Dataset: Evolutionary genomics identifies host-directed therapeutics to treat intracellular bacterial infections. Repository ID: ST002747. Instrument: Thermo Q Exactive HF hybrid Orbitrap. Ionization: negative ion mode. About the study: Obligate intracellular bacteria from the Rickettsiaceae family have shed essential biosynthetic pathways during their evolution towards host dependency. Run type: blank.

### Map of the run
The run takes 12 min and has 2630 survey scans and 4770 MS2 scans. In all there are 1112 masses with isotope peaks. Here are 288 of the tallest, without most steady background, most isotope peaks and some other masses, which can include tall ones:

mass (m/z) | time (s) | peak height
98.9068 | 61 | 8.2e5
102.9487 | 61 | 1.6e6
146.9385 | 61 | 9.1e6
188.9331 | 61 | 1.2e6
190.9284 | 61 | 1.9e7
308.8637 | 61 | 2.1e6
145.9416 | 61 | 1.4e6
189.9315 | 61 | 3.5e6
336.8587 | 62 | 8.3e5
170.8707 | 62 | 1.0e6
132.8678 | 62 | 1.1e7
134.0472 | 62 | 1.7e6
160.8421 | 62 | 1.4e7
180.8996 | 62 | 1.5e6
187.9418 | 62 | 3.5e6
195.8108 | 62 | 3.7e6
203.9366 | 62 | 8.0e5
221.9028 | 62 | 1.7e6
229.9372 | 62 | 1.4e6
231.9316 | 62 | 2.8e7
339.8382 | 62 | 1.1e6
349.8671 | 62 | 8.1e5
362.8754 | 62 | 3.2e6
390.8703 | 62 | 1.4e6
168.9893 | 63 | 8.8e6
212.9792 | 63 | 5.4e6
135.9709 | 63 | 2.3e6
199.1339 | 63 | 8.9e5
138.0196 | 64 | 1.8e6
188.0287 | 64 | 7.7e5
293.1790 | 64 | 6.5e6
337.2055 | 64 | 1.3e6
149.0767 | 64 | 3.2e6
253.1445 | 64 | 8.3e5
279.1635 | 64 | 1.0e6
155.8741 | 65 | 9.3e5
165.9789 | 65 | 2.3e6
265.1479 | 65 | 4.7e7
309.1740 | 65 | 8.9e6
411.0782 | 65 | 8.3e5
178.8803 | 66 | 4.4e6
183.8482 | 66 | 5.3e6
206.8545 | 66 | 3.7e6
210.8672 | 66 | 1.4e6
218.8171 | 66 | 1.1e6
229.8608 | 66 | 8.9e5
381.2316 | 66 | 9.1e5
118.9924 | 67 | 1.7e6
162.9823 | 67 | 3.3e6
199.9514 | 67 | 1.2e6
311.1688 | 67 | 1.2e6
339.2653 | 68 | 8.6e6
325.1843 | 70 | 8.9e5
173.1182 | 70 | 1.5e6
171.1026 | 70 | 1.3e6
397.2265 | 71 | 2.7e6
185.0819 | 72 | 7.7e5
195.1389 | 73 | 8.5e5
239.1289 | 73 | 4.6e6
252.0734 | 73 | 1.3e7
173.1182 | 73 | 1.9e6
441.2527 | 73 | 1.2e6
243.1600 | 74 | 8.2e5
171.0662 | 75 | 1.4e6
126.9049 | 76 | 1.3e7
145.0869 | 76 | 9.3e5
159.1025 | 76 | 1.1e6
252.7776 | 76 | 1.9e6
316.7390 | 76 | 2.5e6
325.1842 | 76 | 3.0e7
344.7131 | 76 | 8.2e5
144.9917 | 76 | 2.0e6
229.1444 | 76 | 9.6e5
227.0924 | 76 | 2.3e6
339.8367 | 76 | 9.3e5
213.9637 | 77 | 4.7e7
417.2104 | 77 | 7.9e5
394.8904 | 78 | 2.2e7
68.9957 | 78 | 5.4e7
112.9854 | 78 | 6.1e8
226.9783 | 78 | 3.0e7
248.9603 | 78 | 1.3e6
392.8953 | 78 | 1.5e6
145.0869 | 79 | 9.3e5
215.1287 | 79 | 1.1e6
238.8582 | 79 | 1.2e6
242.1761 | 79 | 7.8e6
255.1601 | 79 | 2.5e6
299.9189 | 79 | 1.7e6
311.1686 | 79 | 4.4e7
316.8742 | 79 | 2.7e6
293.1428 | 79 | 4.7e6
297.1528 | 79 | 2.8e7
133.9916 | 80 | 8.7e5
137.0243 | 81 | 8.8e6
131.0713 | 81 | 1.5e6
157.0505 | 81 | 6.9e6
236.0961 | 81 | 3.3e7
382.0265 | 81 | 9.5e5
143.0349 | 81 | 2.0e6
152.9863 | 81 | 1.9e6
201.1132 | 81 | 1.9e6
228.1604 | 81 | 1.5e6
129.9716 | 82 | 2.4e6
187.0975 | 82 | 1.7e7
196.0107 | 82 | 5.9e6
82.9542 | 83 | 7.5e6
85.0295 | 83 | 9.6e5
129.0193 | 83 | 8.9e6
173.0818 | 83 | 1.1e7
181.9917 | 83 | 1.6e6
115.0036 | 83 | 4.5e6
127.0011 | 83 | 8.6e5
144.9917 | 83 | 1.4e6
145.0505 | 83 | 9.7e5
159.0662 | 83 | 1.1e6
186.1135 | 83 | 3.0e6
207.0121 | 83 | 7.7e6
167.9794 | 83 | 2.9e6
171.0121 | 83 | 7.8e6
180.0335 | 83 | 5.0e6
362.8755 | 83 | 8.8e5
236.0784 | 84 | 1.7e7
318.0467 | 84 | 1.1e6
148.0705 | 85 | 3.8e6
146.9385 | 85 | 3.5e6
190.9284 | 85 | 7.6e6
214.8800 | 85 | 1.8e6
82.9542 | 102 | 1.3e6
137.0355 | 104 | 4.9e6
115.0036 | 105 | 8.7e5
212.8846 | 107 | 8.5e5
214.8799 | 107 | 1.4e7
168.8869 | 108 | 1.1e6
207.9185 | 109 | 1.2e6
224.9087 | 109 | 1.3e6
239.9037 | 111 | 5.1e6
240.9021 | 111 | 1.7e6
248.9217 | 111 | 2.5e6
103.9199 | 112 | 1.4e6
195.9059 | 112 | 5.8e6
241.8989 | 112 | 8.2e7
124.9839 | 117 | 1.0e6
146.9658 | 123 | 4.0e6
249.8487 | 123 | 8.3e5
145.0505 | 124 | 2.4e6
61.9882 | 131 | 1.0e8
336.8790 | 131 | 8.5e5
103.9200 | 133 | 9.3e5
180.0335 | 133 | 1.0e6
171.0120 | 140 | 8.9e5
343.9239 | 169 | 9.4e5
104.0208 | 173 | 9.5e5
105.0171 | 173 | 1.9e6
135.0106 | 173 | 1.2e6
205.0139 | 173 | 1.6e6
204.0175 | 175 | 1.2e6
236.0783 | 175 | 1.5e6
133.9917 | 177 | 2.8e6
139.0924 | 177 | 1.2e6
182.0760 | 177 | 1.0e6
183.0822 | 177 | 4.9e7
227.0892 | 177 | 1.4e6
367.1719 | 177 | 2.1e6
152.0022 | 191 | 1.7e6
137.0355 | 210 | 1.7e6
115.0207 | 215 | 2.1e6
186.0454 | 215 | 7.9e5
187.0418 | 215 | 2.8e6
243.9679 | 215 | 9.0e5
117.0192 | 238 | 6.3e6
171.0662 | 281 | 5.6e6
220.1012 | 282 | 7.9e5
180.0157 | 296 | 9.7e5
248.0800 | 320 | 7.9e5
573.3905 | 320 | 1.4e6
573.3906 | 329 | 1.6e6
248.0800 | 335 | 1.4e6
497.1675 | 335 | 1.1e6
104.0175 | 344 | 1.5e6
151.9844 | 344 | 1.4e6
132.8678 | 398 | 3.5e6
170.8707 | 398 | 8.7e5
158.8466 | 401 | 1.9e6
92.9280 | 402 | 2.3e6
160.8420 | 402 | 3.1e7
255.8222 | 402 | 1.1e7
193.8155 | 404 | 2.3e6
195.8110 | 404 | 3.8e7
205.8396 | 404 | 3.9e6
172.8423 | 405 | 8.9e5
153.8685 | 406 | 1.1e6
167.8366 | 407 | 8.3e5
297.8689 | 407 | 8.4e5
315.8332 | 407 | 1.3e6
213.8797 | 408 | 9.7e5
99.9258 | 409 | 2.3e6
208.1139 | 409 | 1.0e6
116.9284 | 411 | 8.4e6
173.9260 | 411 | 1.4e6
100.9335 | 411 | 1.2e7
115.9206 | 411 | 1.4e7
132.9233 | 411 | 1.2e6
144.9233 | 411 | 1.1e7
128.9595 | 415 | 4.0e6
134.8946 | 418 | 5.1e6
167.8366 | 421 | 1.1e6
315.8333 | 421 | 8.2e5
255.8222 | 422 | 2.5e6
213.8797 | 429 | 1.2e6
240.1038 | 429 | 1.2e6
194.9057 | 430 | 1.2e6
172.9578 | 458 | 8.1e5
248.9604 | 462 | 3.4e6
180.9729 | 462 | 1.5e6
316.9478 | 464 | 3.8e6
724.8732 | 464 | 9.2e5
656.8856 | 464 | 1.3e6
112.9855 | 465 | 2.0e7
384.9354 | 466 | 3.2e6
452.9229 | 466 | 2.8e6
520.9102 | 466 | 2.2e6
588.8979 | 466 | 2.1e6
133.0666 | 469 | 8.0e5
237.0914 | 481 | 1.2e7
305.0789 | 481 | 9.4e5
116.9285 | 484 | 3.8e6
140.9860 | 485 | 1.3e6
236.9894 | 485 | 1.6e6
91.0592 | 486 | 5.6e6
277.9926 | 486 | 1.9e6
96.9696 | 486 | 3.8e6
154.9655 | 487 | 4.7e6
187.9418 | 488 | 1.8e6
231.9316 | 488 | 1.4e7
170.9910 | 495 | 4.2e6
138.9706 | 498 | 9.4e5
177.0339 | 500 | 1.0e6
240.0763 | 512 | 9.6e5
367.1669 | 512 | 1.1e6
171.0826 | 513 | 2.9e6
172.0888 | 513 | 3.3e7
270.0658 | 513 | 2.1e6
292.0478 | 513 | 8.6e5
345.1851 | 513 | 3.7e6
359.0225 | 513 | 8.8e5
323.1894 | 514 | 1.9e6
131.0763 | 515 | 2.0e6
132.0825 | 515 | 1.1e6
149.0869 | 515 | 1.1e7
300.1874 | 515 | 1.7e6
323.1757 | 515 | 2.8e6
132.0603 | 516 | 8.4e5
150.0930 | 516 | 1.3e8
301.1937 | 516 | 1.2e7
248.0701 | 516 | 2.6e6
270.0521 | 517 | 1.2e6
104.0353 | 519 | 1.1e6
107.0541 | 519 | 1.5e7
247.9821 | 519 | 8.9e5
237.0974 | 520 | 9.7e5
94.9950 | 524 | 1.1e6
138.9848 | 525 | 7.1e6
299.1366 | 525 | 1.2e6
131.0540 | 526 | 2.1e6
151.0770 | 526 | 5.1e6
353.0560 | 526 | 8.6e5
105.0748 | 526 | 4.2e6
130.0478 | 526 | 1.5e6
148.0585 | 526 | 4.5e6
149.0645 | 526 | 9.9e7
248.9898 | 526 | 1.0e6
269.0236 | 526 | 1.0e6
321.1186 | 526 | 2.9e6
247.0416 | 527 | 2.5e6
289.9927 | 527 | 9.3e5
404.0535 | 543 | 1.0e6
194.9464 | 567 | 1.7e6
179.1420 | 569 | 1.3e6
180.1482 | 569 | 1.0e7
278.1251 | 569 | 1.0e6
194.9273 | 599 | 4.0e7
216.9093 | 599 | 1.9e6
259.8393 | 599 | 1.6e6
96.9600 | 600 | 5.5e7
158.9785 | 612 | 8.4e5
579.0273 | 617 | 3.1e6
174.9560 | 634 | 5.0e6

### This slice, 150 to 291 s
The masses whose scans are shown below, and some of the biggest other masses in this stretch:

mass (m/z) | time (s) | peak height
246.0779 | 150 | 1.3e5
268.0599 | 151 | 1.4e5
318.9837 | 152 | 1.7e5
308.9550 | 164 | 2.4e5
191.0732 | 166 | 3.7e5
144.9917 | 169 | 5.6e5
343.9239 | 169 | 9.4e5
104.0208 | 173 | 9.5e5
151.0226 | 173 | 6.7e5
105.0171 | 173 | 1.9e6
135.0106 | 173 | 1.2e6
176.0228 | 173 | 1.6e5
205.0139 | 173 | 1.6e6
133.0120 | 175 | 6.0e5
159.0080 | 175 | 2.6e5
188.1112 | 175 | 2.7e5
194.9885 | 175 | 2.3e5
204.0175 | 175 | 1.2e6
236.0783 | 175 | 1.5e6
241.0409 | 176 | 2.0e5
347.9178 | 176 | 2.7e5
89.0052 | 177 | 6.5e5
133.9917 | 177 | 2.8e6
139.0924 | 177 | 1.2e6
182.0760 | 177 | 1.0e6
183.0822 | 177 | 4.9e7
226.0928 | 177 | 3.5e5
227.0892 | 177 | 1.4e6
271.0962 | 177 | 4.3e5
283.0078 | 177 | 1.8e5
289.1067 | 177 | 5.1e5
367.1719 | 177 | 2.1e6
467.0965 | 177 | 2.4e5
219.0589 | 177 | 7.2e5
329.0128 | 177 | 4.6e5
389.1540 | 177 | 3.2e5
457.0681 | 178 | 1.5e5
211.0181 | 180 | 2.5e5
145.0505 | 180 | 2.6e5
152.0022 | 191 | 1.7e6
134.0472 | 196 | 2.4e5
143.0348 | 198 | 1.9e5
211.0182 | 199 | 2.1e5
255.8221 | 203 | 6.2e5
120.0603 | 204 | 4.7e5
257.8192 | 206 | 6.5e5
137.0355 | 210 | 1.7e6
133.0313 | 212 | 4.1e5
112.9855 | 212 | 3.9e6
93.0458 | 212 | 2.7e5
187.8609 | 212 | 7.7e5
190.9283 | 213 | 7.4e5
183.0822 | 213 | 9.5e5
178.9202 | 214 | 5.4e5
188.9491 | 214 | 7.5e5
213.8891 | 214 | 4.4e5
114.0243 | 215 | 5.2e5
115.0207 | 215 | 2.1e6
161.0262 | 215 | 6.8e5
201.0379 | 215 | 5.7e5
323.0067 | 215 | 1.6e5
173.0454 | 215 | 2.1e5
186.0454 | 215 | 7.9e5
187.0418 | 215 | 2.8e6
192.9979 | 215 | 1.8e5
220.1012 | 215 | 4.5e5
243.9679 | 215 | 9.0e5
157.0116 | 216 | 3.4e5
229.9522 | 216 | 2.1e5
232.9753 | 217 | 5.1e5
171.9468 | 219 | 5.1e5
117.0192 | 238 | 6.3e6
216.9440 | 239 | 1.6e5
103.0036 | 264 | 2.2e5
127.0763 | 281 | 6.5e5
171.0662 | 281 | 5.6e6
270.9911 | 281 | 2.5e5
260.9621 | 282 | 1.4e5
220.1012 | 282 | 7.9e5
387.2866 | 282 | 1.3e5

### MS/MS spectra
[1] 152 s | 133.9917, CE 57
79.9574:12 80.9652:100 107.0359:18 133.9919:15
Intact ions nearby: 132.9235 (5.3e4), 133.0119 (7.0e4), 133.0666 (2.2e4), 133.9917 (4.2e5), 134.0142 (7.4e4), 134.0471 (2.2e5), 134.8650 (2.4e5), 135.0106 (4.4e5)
Likely 2-cyanoethanesulfonic acid, N#CCCS(=O)(=O)O (C3H5NO3S, [M-H]-).
Possible structures for C3H5NO3S [M-H]- (probability): 2-cyanoethanesulfonic acid, N#CCCS(=O)(=O)O: 0.78; none of these: 0.22

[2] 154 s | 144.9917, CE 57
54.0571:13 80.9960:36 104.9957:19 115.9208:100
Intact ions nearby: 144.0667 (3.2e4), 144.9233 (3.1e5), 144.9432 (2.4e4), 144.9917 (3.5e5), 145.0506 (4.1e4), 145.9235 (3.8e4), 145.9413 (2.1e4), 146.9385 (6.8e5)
Tentative composition C3HF4O2-. This scan alone may not settle the call. Much of the strong signal is not assigned to this ion. The spectrum may be mixed.

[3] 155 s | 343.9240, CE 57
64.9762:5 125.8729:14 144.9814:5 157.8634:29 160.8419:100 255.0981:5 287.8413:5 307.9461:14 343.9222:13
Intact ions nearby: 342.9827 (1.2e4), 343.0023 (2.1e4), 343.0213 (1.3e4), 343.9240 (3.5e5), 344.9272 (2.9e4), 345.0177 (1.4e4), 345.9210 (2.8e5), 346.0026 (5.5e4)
Likely inorganic or metal-containing ion.

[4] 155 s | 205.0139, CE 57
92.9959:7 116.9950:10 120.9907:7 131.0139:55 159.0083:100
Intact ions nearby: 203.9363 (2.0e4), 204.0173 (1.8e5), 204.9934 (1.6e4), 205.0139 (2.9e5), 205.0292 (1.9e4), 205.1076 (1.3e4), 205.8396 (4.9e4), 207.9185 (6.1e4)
Neutral losses: CH2O2 to 159.0083, C2H2O3 to 131.0139. Formula: undetermined. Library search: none.

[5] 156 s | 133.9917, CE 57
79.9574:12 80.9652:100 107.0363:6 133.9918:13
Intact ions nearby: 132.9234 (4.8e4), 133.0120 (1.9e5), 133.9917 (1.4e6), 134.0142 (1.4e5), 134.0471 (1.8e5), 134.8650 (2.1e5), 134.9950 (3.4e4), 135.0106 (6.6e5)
Likely 2-cyanoethanesulfonic acid, N#CCCS(=O)(=O)O (C3H5NO3S, [M-H]-). Class: Organic sulfonic acids and derivatives.
Possible structures for C3H5NO3S [M-H]- (probability): 2-cyanoethanesulfonic acid, N#CCCS(=O)(=O)O: 0.78; none of these: 0.22

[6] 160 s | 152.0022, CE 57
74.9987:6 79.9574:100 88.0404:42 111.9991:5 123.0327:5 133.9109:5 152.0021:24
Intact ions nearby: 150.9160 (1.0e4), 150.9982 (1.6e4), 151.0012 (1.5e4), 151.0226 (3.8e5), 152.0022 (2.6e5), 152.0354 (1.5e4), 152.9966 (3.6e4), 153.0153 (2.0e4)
Ion C3H6NO4S-, likely [M-H]- of C3H7NO4S; structure open.

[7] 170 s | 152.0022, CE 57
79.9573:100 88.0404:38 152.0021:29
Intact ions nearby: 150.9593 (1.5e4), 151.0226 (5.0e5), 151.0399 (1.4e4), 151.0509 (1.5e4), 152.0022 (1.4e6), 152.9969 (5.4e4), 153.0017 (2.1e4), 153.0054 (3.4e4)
Ion C3H6NO4S-, likely [M-H]- of C3H7NO4S; structure open.
Possible structures for C3H7NO4S [M-H]- (probability): 2-amino-1-oxopropane-1-sulfonic acid, CC(N)C(=O)S(=O)(=O)O: 0.32; dimethylamino(oxo)methanesulfonic acid, CN(C)C(=O)S(=O)(=O)O: 0.13; 2-(methylamino)-2-oxoethanesulfonic acid, CNC(=O)CS(=O)(=O)O: 0.07; none of these: 0.48

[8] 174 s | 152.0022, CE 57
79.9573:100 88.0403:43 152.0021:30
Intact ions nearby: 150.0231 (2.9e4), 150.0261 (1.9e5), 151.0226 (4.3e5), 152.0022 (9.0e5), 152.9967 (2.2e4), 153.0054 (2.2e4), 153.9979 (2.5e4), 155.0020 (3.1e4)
Ion C3H6NO4S-, likely [M-H]- of C3H7NO4S; structure open.

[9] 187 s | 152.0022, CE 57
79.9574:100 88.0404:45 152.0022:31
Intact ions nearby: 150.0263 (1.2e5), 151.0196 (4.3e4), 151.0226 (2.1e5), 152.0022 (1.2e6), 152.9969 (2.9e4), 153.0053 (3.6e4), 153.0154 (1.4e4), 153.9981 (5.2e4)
Ion C3H6NO4S-, likely [M-H]- of C3H7NO4S; structure open.
Possible structures for C3H7NO4S [M-H]- (probability): 2-amino-1-oxopropane-1-sulfonic acid, CC(N)C(=O)S(=O)(=O)O: 0.22; dimethylamino(oxo)methanesulfonic acid, CN(C)C(=O)S(=O)(=O)O: 0.11; 2-(methylamino)-2-oxoethanesulfonic acid, CNC(=O)CS(=O)(=O)O: 0.06; none of these: 0.61

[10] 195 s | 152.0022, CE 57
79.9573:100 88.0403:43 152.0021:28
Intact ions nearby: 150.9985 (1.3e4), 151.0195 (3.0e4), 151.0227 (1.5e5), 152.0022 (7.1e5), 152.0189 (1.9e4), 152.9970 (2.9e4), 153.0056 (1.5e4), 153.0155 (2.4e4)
Ion C3H6NO4S-, likely [M-H]- of C3H7NO4S; structure open.
Possible structures for C3H7NO4S [M-H]- (probability): 2-amino-1-oxopropane-1-sulfonic acid, CC(N)C(=O)S(=O)(=O)O: 0.32; dimethylamino(oxo)methanesulfonic acid, CN(C)C(=O)S(=O)(=O)O: 0.13; 2-(methylamino)-2-oxoethanesulfonic acid, CNC(=O)CS(=O)(=O)O: 0.07; none of these: 0.48

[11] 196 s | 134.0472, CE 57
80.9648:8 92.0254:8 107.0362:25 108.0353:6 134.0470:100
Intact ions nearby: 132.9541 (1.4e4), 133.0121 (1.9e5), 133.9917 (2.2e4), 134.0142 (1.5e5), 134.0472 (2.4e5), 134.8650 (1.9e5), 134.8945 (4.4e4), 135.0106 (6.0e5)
Neutral losses: HCN to 107.0362. Likely Adenine, Nc1nc[nH]c2ncnc1-2 or a close isomer (C5H5N5, [M-H]-).
Possible structures for C5H5N5 [M-H]- (probability): Adenine, Nc1nc[nH]c2ncnc1-2: 0.46; none of these: 0.54

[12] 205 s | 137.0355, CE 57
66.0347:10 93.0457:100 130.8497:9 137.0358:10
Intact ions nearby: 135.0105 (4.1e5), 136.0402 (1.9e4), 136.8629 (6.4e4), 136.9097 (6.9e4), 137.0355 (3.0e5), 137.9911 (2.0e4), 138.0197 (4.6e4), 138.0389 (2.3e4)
Ion C6H5N2O2-, likely [M-H]- of C6H6N2O2; structure open.
Possible structures for C6H6N2O2 [M-H]- (probability): 2-aminonicotinic acid, Nc1ncccc1C(=O)O: 0.33; Urocanic acid, O=C(O)C=Cc1cnc[nH]1: 0.09; 6-aminonicotinic acid, Nc1ccc(C(=O)O)cn1: 0.07; none of these: 0.51

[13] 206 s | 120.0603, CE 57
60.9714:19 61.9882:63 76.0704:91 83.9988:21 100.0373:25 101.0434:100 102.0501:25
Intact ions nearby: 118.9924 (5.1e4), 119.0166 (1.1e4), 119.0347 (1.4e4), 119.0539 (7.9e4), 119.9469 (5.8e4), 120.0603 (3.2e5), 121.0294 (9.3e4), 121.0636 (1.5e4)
Neutral losses: H2O to 102.0501, CO2 to 76.0704. Formula: undetermined. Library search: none.

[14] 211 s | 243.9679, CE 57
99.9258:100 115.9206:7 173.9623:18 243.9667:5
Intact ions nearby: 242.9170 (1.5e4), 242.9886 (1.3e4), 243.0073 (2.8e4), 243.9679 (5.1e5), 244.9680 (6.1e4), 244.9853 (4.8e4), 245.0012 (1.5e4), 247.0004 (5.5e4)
Likely inorganic or metal-containing ion.

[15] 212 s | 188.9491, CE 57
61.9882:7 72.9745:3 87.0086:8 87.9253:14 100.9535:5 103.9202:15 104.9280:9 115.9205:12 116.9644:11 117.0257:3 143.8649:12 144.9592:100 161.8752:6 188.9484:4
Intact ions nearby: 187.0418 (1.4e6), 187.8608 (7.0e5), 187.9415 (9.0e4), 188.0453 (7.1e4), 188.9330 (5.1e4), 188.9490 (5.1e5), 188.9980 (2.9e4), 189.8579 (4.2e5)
Likely inorganic or metal-containing ion.

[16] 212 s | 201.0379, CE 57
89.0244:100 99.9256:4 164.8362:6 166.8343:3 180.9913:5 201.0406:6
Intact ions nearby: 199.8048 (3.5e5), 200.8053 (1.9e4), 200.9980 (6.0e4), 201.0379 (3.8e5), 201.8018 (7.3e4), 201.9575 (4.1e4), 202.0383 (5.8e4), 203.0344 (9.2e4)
Tentative composition C6H10NaO6-. This ion alone may not settle the call.

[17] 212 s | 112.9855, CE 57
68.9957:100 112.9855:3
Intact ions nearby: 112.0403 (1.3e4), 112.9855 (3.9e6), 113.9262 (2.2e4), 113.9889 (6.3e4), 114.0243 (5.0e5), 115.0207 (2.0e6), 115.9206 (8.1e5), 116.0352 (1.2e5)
Neutral losses: CO2 to 68.9957. Tentative composition C2H2NaO4-. This ion alone may not settle the call.

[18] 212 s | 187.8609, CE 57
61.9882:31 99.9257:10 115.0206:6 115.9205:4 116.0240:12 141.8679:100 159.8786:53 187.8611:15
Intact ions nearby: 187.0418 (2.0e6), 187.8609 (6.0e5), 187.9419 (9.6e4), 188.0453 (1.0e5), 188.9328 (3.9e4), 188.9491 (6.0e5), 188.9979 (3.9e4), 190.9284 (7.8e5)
Likely inorganic or metal-containing ion.

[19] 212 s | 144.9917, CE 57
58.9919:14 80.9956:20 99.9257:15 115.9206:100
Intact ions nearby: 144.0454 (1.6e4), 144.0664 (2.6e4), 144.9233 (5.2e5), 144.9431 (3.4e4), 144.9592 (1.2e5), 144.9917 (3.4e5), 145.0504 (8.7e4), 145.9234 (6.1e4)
Tentative composition C3HF4O2-. This scan alone may not settle the call. Much of the strong signal is not assigned to this ion. The spectrum may be mixed.

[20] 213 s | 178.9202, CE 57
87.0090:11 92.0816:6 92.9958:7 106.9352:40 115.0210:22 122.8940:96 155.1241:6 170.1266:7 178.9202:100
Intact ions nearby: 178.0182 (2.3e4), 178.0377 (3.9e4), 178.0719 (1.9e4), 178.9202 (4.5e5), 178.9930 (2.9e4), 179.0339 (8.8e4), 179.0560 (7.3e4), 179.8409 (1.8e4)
Likely inorganic or metal-containing ion.

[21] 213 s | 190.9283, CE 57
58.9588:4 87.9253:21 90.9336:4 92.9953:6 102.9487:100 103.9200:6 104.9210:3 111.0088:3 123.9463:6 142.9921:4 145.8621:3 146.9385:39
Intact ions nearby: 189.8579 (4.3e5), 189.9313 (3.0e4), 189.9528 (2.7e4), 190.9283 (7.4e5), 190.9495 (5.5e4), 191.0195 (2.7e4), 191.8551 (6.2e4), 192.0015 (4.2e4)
Likely inorganic or metal-containing ion.

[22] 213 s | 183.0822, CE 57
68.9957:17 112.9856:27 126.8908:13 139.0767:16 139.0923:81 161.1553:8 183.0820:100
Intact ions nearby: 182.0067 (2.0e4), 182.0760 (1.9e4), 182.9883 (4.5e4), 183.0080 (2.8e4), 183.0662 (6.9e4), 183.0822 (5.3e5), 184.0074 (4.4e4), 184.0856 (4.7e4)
Neutral losses: CO2 to 139.0923. Formula: undetermined. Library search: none.

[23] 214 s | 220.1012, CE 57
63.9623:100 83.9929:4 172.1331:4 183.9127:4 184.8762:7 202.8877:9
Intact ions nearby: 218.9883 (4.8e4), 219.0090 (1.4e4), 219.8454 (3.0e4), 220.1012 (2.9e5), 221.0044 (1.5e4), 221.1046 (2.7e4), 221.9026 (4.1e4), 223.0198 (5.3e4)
Tentative composition C9H18NO3S-.

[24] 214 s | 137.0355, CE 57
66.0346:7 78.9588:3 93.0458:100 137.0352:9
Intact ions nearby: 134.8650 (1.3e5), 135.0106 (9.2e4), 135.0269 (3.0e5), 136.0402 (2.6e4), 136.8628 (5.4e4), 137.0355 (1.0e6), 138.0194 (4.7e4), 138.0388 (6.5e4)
Ion formula C6H5N2O2-; adduct and structure open.

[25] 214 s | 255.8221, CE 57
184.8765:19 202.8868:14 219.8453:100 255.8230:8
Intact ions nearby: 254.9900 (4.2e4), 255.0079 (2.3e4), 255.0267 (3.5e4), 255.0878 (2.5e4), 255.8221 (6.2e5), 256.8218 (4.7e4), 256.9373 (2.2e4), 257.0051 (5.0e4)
Likely inorganic or metal-containing ion.

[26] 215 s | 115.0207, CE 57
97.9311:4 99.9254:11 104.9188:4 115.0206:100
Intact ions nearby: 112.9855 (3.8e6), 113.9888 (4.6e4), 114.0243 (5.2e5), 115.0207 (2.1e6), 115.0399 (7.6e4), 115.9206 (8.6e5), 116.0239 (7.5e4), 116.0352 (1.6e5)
Likely inorganic or metal-containing ion.

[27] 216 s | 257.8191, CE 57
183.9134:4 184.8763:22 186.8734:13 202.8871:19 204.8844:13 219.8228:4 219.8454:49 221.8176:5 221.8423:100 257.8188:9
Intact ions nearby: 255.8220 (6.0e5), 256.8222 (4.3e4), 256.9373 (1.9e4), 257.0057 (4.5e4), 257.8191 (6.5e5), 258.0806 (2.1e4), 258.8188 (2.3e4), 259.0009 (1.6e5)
Likely inorganic or metal-containing ion.

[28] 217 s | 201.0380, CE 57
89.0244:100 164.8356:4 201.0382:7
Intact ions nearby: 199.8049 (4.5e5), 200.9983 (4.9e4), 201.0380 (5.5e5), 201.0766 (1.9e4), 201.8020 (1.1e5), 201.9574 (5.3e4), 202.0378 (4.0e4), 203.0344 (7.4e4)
Tentative composition C6H10NaO6-. This ion alone may not settle the call.

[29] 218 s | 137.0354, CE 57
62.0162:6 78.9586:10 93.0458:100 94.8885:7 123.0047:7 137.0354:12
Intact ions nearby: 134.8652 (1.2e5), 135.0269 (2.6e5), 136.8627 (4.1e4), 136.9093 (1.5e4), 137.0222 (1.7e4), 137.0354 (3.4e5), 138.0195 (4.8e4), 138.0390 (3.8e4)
Ion formula C6H5N2O2-; adduct and structure open.

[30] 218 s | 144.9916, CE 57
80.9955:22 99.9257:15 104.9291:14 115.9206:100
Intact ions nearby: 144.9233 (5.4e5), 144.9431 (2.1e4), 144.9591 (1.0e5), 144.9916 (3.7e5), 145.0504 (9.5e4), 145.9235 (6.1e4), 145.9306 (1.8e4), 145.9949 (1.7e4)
Tentative composition C3HF4O2-. This scan alone may not settle the call. Much of the strong signal is not assigned to this ion. The spectrum may be mixed.

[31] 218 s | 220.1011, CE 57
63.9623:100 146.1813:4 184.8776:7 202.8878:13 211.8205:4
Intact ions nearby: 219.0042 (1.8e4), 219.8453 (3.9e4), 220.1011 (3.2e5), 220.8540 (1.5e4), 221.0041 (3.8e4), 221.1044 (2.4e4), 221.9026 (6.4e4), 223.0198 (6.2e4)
Tentative composition C9H18NO3S-.

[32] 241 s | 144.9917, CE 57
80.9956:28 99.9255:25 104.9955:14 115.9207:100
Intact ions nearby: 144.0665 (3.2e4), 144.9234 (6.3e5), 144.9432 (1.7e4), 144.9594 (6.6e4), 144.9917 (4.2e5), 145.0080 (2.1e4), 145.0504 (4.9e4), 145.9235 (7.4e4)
Tentative composition C3HF4O2-. This scan alone may not settle the call. Much of the strong signal is not assigned to this ion. The spectrum may be mixed.

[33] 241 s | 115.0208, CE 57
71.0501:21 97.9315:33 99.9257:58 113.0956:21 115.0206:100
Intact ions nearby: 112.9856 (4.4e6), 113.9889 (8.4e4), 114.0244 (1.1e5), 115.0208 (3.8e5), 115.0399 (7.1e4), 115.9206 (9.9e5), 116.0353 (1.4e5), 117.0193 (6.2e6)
Likely inorganic or metal-containing ion.

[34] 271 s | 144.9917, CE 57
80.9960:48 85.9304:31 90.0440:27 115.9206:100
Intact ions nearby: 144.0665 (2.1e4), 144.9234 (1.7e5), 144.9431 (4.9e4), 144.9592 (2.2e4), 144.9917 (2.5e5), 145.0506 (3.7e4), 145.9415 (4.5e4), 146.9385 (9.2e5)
Tentative composition C3HF4O2-. Much of the strong signal is not assigned to this ion. The spectrum may be mixed.

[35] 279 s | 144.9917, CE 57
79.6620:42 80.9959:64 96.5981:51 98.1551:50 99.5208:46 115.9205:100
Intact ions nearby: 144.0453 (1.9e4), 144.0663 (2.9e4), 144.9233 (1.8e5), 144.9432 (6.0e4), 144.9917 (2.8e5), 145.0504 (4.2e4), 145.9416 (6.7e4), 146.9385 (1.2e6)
Tentative composition C3HF4O2-. Much of the strong signal is not assigned to this ion. The spectrum may be mixed.

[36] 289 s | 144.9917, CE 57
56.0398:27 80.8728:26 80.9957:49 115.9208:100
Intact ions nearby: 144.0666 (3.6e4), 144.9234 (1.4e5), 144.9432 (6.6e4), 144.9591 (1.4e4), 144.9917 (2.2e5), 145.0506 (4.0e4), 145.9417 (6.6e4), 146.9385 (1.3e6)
Ion C3HF4O2-, likely [M-H]- of C3H2F4O2; structure open. Much of the strong signal is not assigned to this ion. The spectrum may be mixed.

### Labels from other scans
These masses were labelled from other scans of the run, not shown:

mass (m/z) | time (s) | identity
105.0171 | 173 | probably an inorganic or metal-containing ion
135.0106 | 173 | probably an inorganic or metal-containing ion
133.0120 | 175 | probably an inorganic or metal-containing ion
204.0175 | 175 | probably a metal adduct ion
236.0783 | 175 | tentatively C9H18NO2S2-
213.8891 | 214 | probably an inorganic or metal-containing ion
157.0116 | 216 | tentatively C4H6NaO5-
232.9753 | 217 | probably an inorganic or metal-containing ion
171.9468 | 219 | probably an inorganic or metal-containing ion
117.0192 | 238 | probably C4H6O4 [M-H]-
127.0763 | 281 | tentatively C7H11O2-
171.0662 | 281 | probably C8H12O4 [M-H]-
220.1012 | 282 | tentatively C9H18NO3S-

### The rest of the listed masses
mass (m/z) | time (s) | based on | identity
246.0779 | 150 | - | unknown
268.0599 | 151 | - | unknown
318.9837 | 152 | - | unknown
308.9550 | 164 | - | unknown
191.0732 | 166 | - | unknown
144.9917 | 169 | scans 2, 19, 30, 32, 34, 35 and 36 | probably C3H2F4O2 [M-H]- (the spectrum may be mixed)
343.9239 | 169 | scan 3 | probably an inorganic or metal-containing ion
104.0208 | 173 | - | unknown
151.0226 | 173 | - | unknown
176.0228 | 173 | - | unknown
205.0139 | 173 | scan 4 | unknown
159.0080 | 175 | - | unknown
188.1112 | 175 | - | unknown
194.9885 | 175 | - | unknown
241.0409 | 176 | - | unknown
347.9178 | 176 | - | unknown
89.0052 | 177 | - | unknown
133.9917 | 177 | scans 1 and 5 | likely 2-cyanoethanesulfonic acid, C3H5NO3S [M-H]-
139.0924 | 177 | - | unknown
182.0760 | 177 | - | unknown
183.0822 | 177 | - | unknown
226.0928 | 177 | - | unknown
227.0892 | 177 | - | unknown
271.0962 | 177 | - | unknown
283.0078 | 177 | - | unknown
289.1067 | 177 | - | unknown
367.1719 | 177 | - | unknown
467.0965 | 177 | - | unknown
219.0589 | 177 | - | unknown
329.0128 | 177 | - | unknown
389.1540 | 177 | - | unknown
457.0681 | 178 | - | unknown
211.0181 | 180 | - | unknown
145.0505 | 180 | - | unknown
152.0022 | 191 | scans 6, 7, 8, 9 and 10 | probably C3H7NO4S [M-H]-
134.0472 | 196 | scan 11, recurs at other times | likely Adenine or an isomer, C5H5N5 [M-H]- (perhaps background, or a peak's tail)
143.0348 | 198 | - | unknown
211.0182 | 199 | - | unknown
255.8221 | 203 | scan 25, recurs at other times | probably an inorganic or metal-containing ion (perhaps background, or a peak's tail)
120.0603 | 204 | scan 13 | unknown
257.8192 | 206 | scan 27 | probably an inorganic or metal-containing ion
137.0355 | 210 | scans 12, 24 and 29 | probably C6H6N2O2 [M-H]-
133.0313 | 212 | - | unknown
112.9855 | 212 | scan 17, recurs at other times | tentatively C2H2NaO4- (perhaps background, or a peak's tail)
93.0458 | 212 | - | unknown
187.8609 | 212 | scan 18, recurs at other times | probably an inorganic or metal-containing ion (perhaps background, or a peak's tail)
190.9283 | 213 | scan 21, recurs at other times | probably an inorganic or metal-containing ion (perhaps background, or a peak's tail)
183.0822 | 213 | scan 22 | unknown
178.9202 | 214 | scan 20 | probably an inorganic or metal-containing ion
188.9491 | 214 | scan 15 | probably an inorganic or metal-containing ion
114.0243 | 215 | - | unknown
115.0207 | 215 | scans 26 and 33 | probably an inorganic or metal-containing ion
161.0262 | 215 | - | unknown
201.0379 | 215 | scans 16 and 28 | tentatively C6H10NaO6-
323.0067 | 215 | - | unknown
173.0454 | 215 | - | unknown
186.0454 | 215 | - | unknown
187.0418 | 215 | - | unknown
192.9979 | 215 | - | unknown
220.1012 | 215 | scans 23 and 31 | tentatively C9H18NO3S-
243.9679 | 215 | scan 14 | probably an inorganic or metal-containing ion
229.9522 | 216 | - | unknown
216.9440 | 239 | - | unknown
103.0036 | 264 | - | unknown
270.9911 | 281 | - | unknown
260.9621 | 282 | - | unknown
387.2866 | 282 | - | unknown